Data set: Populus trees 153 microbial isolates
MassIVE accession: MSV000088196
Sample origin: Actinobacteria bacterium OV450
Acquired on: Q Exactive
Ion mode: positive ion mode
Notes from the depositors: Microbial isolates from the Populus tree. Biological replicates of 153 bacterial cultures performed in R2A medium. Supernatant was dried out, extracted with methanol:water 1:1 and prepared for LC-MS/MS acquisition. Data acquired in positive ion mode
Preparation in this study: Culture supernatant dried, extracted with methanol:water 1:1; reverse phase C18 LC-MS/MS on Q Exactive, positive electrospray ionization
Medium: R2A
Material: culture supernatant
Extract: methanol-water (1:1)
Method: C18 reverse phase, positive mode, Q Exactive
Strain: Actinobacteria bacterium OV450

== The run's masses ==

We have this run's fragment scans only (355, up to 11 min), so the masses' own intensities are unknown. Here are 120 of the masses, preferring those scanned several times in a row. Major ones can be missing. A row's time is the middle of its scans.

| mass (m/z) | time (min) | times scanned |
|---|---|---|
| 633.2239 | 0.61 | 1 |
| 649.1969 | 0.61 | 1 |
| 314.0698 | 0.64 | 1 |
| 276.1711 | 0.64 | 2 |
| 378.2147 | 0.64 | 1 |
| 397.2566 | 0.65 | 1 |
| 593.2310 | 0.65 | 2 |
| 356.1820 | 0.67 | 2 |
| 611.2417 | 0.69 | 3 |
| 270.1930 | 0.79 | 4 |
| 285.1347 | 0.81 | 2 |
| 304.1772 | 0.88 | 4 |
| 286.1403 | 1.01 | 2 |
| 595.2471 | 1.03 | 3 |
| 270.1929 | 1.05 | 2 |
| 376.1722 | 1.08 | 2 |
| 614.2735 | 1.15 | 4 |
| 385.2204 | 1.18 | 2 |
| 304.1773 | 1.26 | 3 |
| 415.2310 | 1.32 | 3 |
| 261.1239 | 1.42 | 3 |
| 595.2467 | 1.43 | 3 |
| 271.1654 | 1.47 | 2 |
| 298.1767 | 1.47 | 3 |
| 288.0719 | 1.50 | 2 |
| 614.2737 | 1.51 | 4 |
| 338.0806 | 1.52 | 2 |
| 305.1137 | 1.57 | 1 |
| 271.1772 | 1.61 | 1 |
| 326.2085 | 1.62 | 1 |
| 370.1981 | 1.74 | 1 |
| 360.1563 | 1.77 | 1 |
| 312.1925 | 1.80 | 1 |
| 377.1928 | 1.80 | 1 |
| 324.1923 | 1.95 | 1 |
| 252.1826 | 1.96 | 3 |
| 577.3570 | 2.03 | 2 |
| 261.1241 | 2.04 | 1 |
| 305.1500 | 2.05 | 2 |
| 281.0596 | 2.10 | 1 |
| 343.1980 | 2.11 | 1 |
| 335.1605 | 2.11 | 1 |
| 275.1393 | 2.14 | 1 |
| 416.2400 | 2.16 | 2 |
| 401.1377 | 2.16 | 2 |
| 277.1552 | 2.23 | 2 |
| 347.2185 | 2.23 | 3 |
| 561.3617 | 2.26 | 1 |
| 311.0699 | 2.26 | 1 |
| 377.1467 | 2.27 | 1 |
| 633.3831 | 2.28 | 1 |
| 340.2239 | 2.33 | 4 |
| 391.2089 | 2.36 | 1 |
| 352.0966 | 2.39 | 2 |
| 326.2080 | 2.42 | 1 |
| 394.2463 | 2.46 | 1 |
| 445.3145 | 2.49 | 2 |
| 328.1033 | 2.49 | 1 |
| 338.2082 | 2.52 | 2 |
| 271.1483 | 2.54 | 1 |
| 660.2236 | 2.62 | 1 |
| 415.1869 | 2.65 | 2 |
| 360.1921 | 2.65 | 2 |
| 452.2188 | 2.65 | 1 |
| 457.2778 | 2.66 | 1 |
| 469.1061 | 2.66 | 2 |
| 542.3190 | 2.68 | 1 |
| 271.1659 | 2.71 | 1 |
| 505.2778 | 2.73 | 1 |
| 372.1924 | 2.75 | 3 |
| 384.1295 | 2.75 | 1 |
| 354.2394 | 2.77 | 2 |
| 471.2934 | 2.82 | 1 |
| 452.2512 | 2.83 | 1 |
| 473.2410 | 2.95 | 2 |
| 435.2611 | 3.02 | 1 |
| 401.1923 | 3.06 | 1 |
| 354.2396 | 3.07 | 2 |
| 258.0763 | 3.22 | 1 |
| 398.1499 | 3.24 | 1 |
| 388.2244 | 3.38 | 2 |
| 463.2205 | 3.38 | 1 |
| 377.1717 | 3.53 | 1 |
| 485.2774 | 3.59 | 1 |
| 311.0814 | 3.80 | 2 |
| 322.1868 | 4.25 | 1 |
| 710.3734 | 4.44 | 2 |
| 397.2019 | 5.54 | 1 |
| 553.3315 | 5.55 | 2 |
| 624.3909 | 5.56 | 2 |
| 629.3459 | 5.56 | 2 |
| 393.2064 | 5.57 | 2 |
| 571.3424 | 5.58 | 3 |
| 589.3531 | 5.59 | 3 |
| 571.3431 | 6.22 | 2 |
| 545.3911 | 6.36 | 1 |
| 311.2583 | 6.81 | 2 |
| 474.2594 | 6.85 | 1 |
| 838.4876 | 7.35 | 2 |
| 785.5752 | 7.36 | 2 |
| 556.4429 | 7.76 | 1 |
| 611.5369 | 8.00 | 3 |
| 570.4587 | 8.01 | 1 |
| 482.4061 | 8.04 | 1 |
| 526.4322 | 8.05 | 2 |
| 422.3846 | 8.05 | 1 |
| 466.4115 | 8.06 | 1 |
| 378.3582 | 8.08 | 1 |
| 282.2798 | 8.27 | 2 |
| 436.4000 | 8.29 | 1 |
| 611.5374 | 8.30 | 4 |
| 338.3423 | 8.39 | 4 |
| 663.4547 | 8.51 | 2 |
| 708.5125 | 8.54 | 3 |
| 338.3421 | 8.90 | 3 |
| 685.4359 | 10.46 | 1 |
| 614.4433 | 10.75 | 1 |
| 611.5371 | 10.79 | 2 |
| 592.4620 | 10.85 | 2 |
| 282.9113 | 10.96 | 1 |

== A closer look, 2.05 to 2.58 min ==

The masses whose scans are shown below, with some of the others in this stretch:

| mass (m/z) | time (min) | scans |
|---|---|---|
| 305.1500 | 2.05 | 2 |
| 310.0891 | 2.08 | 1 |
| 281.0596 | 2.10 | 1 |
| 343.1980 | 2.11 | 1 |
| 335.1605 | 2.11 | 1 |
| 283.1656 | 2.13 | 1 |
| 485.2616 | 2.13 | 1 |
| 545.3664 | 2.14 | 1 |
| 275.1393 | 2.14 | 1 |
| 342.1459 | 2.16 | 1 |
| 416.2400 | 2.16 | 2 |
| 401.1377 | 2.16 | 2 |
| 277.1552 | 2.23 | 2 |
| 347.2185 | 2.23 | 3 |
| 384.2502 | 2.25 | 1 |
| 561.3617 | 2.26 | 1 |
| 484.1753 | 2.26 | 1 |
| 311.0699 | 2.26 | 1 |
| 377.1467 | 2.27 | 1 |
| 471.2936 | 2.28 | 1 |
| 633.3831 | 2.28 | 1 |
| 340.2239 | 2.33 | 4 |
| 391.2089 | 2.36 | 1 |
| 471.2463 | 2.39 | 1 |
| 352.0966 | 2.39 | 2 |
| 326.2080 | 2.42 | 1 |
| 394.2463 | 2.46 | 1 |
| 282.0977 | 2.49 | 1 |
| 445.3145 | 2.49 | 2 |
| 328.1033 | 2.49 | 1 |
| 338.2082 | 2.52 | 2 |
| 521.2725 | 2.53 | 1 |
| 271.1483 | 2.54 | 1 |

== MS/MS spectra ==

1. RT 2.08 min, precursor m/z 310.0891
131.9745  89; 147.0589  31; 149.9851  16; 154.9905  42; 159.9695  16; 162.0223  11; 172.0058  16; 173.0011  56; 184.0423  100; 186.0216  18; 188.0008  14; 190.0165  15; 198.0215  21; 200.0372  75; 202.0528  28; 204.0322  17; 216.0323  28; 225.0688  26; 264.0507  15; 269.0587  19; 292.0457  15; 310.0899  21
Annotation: Candidate ion formulas, none certain: C10H20N3O4S2+ 0.20. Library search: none.

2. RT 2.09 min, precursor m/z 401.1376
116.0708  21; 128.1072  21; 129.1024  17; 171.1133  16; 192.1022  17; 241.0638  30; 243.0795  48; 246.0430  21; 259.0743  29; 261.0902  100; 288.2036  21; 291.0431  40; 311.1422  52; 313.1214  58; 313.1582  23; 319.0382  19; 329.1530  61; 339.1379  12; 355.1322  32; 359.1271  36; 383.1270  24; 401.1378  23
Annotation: Probably not a sample metabolite as such: iron adduct ion, FeC16H29N2O6+. (p = 0.79)

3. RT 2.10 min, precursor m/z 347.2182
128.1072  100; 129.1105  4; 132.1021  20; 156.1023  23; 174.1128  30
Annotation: Composition C16H31N2O6+; not identified further. (p = 1.00).
Fragment ions: 128.1072 C7H14NO+; 132.1021 C6H14NO2+; 156.1023 C8H14NO2+; 174.1128 C8H16NO3+

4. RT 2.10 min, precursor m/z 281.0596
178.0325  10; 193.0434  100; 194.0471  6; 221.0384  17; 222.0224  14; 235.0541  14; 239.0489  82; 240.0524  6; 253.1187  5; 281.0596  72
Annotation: Ion C12H13N2O4S+, likely [M+H]+ of C12H12N2O4S; structure open. (p = 1.00).
Fragment ions: 178.0325 C9H8NOS+; 193.0434 C9H9N2OS+ (loss of C3H4O3); 221.0384 C10H9N2O2S+ (loss of C2H4O2); 222.0224 C10H8NO3S+ (loss of C2H5NO); 235.0541 C11H11N2O2S+ (loss of CH2O2); 239.0489 C10H11N2O3S+ (loss of C2H2O); 281.0596 C12H13N2O4S+ (precursor)
Possible structures for C12H12N2O4S [M+H]+ (probability): CC(=O)NC(Cc1cc(O)c2ncsc2c1)C(=O)O (in silico) 16%; CC(=O)NC(Cc1ccc(O)c2ncsc12)C(=O)O (in silico) 3%; other 81%

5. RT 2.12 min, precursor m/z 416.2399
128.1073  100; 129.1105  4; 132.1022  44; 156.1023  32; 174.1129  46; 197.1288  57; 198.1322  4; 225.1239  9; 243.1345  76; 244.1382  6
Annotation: Ion C19H34N3O7+, likely [M+H]+ of C19H33N3O7; structure open. (p = 0.81).
Fragment ions: 128.1073 C7H14NO+; 132.1022 C6H14NO2+; 156.1023 C8H14NO2+; 174.1129 C8H16NO3+; 197.1288 C10H17N2O2+; 225.1239 C11H17N2O3+; 243.1345 C11H19N2O4+

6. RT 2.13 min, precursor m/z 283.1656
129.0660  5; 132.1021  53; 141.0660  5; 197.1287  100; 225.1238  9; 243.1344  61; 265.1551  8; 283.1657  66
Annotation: Best ion formula, uncertain: C14H23N2O4+. (p = 0.80).
Fragment ions: 129.0660 C5H9N2O2+; 132.1021 C6H14NO2+; 141.0660 C6H9N2O2+; 197.1287 C10H17N2O2+ (loss of C4H6O2); 225.1238 C11H17N2O3+ (loss of C3H6O); 243.1344 C11H19N2O4+ (loss of C3H4); 265.1551 C14H21N2O3+ (loss of H2O); 283.1657 C14H23N2O4+ (precursor)

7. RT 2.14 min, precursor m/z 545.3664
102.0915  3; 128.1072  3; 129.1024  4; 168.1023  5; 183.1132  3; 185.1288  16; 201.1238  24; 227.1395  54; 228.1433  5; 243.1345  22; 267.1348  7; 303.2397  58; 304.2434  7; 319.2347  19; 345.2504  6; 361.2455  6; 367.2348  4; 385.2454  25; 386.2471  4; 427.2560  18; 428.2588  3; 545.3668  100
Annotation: Ion C25H49N6O7+, likely [M+H]+ of C25H48N6O7; structure open. (p = 1.00).
Fragment ions: 102.0915 C5H12NO+; 128.1072 C7H14NO+; 129.1024 C6H13N2O+; 168.1023 C9H14NO2+; 183.1132 C9H15N2O2+; 185.1288 C9H17N2O2+; 201.1238 C9H17N2O3+; 227.1395 C11H19N2O3+; 243.1345 C11H19N2O4+; 303.2397 C14H31N4O3+; 319.2347 C14H31N4O4+; 345.2504 C16H33N4O4+; 361.2455 C16H33N4O5+; 367.2348 C18H31N4O4+; 385.2454 C18H33N4O5+; 427.2560 C20H35N4O6+; 545.3668 C25H49N6O7+ (precursor)
Possible structures for C25H48N6O7 [M+H]+ (probability): CC(=O)N(O)CCCCCNC(=O)CCC(=O)N(O)CCCCCNC(=O)CCC(=O)NCCCCCN 15%; CC(=O)NCCCCCNC(=O)CCC(=O)N(O)CCCCCNC(=O)CCC(=O)N(O)CCCCCN 8%; CC(=O)N(O)CCCCCNC(=O)CCC(=O)NCCCCCNC(=O)CCC(=O)N(O)CCCCCN 5%; other 72%

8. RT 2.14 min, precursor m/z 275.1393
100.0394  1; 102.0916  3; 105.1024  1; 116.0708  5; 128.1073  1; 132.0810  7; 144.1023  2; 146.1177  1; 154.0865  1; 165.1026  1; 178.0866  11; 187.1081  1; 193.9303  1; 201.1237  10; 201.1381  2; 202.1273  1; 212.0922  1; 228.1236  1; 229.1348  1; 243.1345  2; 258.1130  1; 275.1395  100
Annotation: Ion C15H19N2O3+, likely [M+H]+ of C15H18N2O3; structure open. This scan alone may not settle the call. (p = 0.76).
Fragment ions: 100.0394 C4H6NO2+; 102.0916 C5H12NO+; 105.1024 C4H13N2O+; 116.0708 C5H10NO2+; 128.1073 C7H14NO+; 132.0810 C9H10N+; 144.1023 C7H14NO2+; 154.0865 C8H12NO2+; 165.1026 C9H13N2O+; 178.0866 C10H12NO2+ (loss of C5H7NO); 187.1081 C8H15N2O3+ (loss of C7H4); 201.1381 C13H17N2+ (loss of C2H2O3); 258.1130 C15H16NO3+ (loss of NH3); 275.1395 C15H19N2O3+ (precursor)

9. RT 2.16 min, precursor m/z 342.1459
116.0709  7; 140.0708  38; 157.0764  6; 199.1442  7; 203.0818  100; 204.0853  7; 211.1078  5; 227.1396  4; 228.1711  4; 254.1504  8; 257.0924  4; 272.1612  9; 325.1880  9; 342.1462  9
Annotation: Small ions: 157.0764 C10H9N2+, 140.0708 C7H10NO2+, 116.0709 C5H10NO2+. Formula: undetermined. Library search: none.

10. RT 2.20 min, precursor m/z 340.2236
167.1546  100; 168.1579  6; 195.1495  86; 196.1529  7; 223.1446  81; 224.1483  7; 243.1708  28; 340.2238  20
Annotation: Best ion formula, uncertain: C17H30N3O4+. (p = 0.78).
Fragment ions: 167.1546 C10H19N2+; 195.1495 C11H19N2O+; 223.1446 C12H19N2O2+; 243.1708 C12H23N2O3+ (loss of C5H7NO); 340.2238 C17H30N3O4+ (precursor)

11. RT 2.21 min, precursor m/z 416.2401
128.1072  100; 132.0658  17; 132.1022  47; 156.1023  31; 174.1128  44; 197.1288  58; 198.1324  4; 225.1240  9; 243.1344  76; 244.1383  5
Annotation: Ion C19H34N3O7+, likely [M+H]+ of C19H33N3O7; structure open. (p = 0.79).
Fragment ions: 128.1072 C7H14NO+; 132.0658 C5H10NO3+; 132.1022 C6H14NO2+; 156.1023 C8H14NO2+; 174.1128 C8H16NO3+; 197.1288 C10H17N2O2+; 225.1240 C11H17N2O3+; 243.1344 C11H19N2O4+

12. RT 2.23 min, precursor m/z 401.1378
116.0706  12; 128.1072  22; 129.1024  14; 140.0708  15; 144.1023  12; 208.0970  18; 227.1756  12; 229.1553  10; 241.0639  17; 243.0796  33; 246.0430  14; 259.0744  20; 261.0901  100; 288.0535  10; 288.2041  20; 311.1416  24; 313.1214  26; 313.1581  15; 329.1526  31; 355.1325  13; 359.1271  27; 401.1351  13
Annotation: Probably not a sample metabolite as such: iron adduct ion, FeC16H29N2O6+. (p = 0.79)

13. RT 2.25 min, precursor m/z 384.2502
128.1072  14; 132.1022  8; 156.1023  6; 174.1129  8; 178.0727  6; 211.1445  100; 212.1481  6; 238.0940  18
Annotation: Ion C19H34N3O5+, likely [M+H]+ of C19H33N3O5; structure open. This scan alone may not settle the call. (p = 0.86).
Fragment ions: 128.1072 C7H14NO+; 132.1022 C6H14NO2+; 156.1023 C8H14NO2+; 174.1129 C8H16NO3+; 211.1445 C11H19N2O2+

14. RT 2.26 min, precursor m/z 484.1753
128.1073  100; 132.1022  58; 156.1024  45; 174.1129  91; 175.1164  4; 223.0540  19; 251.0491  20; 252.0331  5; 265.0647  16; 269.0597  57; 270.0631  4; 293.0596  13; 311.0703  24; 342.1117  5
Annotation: Small ions: 174.1129 C8H16NO3+, 156.1024 C8H14NO2+, 132.1022 C6H14NO2+, 128.1073 C7H14NO+. Candidate ion formulas, none certain: C21H30N3O8S+ 0.14. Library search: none.

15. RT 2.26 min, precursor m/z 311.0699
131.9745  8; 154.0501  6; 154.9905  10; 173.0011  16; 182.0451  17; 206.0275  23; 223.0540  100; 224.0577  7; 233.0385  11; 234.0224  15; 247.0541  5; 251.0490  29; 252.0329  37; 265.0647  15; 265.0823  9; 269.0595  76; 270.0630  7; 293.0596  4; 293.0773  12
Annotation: Composition C13H15N2O5S+; not identified further. (p = 1.00).
Fragment ions: 131.9745 C3H2NO3S+; 154.0501 C7H8NO3+; 154.9905 C5H3N2O2S+; 173.0011 C5H5N2O3S+; 182.0451 C8H8NO4+; 206.0275 C10H8NO2S+; 223.0540 C10H11N2O2S+ (loss of C3H4O3); 233.0385 C11H9N2O2S+ (loss of C2H6O3); 234.0224 C11H8NO3S+ (loss of C2H7NO2); 247.0541 C12H11N2O2S+ (loss of CH2O2 + H2O); 251.0490 C11H11N2O3S+ (loss of C2H4O2); 252.0329 C11H10NO4S+ (loss of C2H5NO); 265.0647 C12H13N2O3S+ (loss of CH2O2); 265.0823 C12H13N2O5+ (loss of CH2S); 269.0595 C11H13N2O4S+ (loss of C2H2O); 293.0596 C13H13N2O4S+ (loss of H2O)

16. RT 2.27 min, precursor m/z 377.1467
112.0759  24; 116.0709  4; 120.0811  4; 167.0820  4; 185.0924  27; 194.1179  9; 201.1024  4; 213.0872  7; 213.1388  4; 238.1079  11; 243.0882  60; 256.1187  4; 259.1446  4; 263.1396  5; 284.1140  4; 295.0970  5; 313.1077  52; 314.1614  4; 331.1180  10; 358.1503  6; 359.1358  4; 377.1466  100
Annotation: [M+H]+ of C17H20N4O6: Riboflavin, Cc1cc2nc3c(=O)[nH]c(=O)nc-3n(CC(O)C(O)C(O)CO)c2cc1C, or an isomer much like it. (p = 0.98). Likely class: Pteridines and derivatives.
Fragment ions: 112.0759 C6H10NO+; 116.0709 C5H10NO2+; 120.0811 C8H10N+; 167.0820 C8H11N2O2+; 185.0924 C8H13N2O3+; 194.1179 C11H16NO2+; 201.1024 C12H13N2O+; 213.0872 C9H13N2O4+; 213.1388 C14H17N2+; 238.1079 C12H16NO4+; 243.0882 C12H11N4O2+; 256.1187 C12H18NO5+; 259.1446 C15H19N2O2+; 263.1396 C14H19N2O3+; 284.1140 C13H18NO6+ (loss of C4H3N3); 359.1358 C17H19N4O5+ (loss of H2O); 377.1466 C17H21N4O6+ (precursor)

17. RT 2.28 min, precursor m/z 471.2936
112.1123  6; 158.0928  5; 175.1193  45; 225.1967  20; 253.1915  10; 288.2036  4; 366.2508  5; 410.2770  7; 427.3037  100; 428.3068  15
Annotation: Losses from the precursor: CO2 to 427.3037. Small ions: 158.0928 C6H12N3O2+, 112.1123 C7H14N+. Candidate ion formulas, none certain: C21H39N6O6+ 0.09. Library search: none.

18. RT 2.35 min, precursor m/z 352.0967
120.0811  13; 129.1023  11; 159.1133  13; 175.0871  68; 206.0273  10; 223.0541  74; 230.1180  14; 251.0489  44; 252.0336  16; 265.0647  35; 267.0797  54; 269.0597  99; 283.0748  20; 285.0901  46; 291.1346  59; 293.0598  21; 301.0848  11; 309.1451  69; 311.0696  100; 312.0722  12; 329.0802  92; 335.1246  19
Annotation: Losses from the precursor: C5H7NO3 to 223.0541. Small ions: 129.1023 C6H13N2O+, 120.0811 C8H10N+. Formula: undetermined. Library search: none.

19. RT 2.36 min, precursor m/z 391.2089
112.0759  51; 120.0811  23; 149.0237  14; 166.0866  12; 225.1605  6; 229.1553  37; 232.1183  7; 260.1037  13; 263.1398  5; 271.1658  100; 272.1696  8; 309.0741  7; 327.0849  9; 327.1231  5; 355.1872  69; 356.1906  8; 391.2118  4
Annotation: Best ion formula, uncertain: C17H31N2O8+. (p = 0.52).
Fragment ions: 112.0759 C6H10NO+; 120.0811 C8H10N+; 149.0237 C8H5O3+; 166.0866 C9H12NO2+; 225.1605 C12H21N2O2+; 229.1553 C11H21N2O3+; 232.1183 C10H18NO5+; 260.1037 C15H16O4+•; 263.1398 C14H19N2O3+; 271.1658 C13H23N2O4+; 355.1872 C17H27N2O6+ (loss of 2 H2O); 391.2118 C17H31N2O8+ (precursor)

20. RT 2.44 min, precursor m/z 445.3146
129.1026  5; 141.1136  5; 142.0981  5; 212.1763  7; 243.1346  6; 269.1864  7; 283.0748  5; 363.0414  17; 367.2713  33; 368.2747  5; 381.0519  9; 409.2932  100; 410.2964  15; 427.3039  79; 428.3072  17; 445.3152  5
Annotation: Losses from the precursor: H2O to 427.3039, 2 H2O to 409.2932. Small ions: 141.1136 C6H13N4+. Formula: undetermined. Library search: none.

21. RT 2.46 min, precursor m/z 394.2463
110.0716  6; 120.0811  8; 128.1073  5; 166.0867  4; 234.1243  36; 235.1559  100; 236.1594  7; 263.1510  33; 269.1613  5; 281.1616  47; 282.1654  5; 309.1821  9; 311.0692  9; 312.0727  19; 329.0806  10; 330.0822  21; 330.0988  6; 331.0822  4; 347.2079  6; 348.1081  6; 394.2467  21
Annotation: Small ions: 128.1073 C7H14NO+, 120.0811 C8H10N+, 110.0716 C5H8N3+. Candidate ion formulas, none certain: C19H32N5O4+ 0.23. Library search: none.

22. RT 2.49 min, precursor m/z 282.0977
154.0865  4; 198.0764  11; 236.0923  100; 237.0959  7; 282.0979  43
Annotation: Composition C13H16NO6+; not identified further. (p = 1.00).
Fragment ions: 154.0865 C8H12NO2+; 198.0764 C9H12NO4+ (loss of C4H4O2); 236.0923 C12H14NO4+ (loss of CH2O2); 282.0979 C13H16NO6+ (precursor)

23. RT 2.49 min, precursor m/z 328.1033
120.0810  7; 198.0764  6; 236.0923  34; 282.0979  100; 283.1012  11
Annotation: [M+H]+ of C14H17NO8; best candidate, uncertain: O=C(O)CCC(NC(Cc1ccc(O)c(O)c1)C(=O)O)C(=O)O. (p = 0.51). Likely class: Carboxylic acids and derivatives.
Fragment ions: 120.0810 C8H10N+; 198.0764 C9H12NO4+; 236.0923 C12H14NO4+ (loss of C2H4O4); 282.0979 C13H16NO6+ (loss of CH2O2)
Possible structures for C14H17NO8 [M+H]+ (probability): O=C(O)CCC(NC(Cc1ccc(O)c(O)c1)C(=O)O)C(=O)O 51%; other 49%

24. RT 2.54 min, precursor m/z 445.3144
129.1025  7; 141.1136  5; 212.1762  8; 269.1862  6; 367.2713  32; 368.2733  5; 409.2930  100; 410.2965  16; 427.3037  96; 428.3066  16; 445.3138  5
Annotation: Losses from the precursor: H2O to 427.3037, 2 H2O to 409.2930. Small ions: 141.1136 C6H13N4+, 129.1025 C6H13N2O+. Candidate ion formulas, none certain: C20H41N6O5+ 0.11. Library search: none.

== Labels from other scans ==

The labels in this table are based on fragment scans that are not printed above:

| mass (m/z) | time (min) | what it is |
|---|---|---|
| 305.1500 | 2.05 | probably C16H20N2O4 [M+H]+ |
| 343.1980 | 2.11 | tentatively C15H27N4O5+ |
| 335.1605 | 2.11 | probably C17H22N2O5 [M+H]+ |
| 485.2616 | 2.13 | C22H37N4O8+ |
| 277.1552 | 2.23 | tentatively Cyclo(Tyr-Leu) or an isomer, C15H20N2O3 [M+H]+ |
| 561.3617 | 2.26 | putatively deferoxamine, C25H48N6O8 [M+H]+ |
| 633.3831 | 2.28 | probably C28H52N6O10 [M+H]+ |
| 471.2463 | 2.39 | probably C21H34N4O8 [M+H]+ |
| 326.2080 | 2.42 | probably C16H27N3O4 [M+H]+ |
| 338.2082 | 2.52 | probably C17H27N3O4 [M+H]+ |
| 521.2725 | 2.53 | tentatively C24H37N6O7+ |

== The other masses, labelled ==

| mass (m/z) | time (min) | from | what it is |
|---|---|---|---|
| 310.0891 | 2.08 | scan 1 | not assigned |
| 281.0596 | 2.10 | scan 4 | probably C12H12N2O4S [M+H]+ |
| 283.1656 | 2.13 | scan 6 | tentatively C14H23N2O4+ |
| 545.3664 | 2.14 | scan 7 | probably C25H48N6O7 [M+H]+ |
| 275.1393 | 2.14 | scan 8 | probably C15H18N2O3 [M+H]+ |
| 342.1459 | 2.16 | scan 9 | not assigned |
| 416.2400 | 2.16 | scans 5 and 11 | probably C19H33N3O7 [M+H]+ |
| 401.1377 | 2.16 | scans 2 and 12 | probably an iron adduct ion |
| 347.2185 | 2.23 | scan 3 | C16H31N2O6+ |
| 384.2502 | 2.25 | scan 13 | probably C19H33N3O5 [M+H]+ |
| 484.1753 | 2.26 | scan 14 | not assigned |
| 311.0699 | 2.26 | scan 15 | C13H15N2O5S+ |
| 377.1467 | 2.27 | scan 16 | Riboflavin or an isomer, C17H20N4O6 [M+H]+ |
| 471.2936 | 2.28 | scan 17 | not assigned |
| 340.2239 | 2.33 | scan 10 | tentatively C17H30N3O4+ |
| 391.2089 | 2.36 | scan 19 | tentatively C17H31N2O8+ |
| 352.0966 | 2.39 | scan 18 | not assigned |
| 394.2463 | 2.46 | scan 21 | not assigned |
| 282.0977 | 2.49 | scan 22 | C13H16NO6+ |
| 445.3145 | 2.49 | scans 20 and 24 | not assigned |
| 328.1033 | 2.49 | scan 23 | tentatively O=C(O)CCC(NC(Cc1ccc(O)c(O)c1)C(=O)O)C(=O)O, C14H17NO8 [M+H]+ |
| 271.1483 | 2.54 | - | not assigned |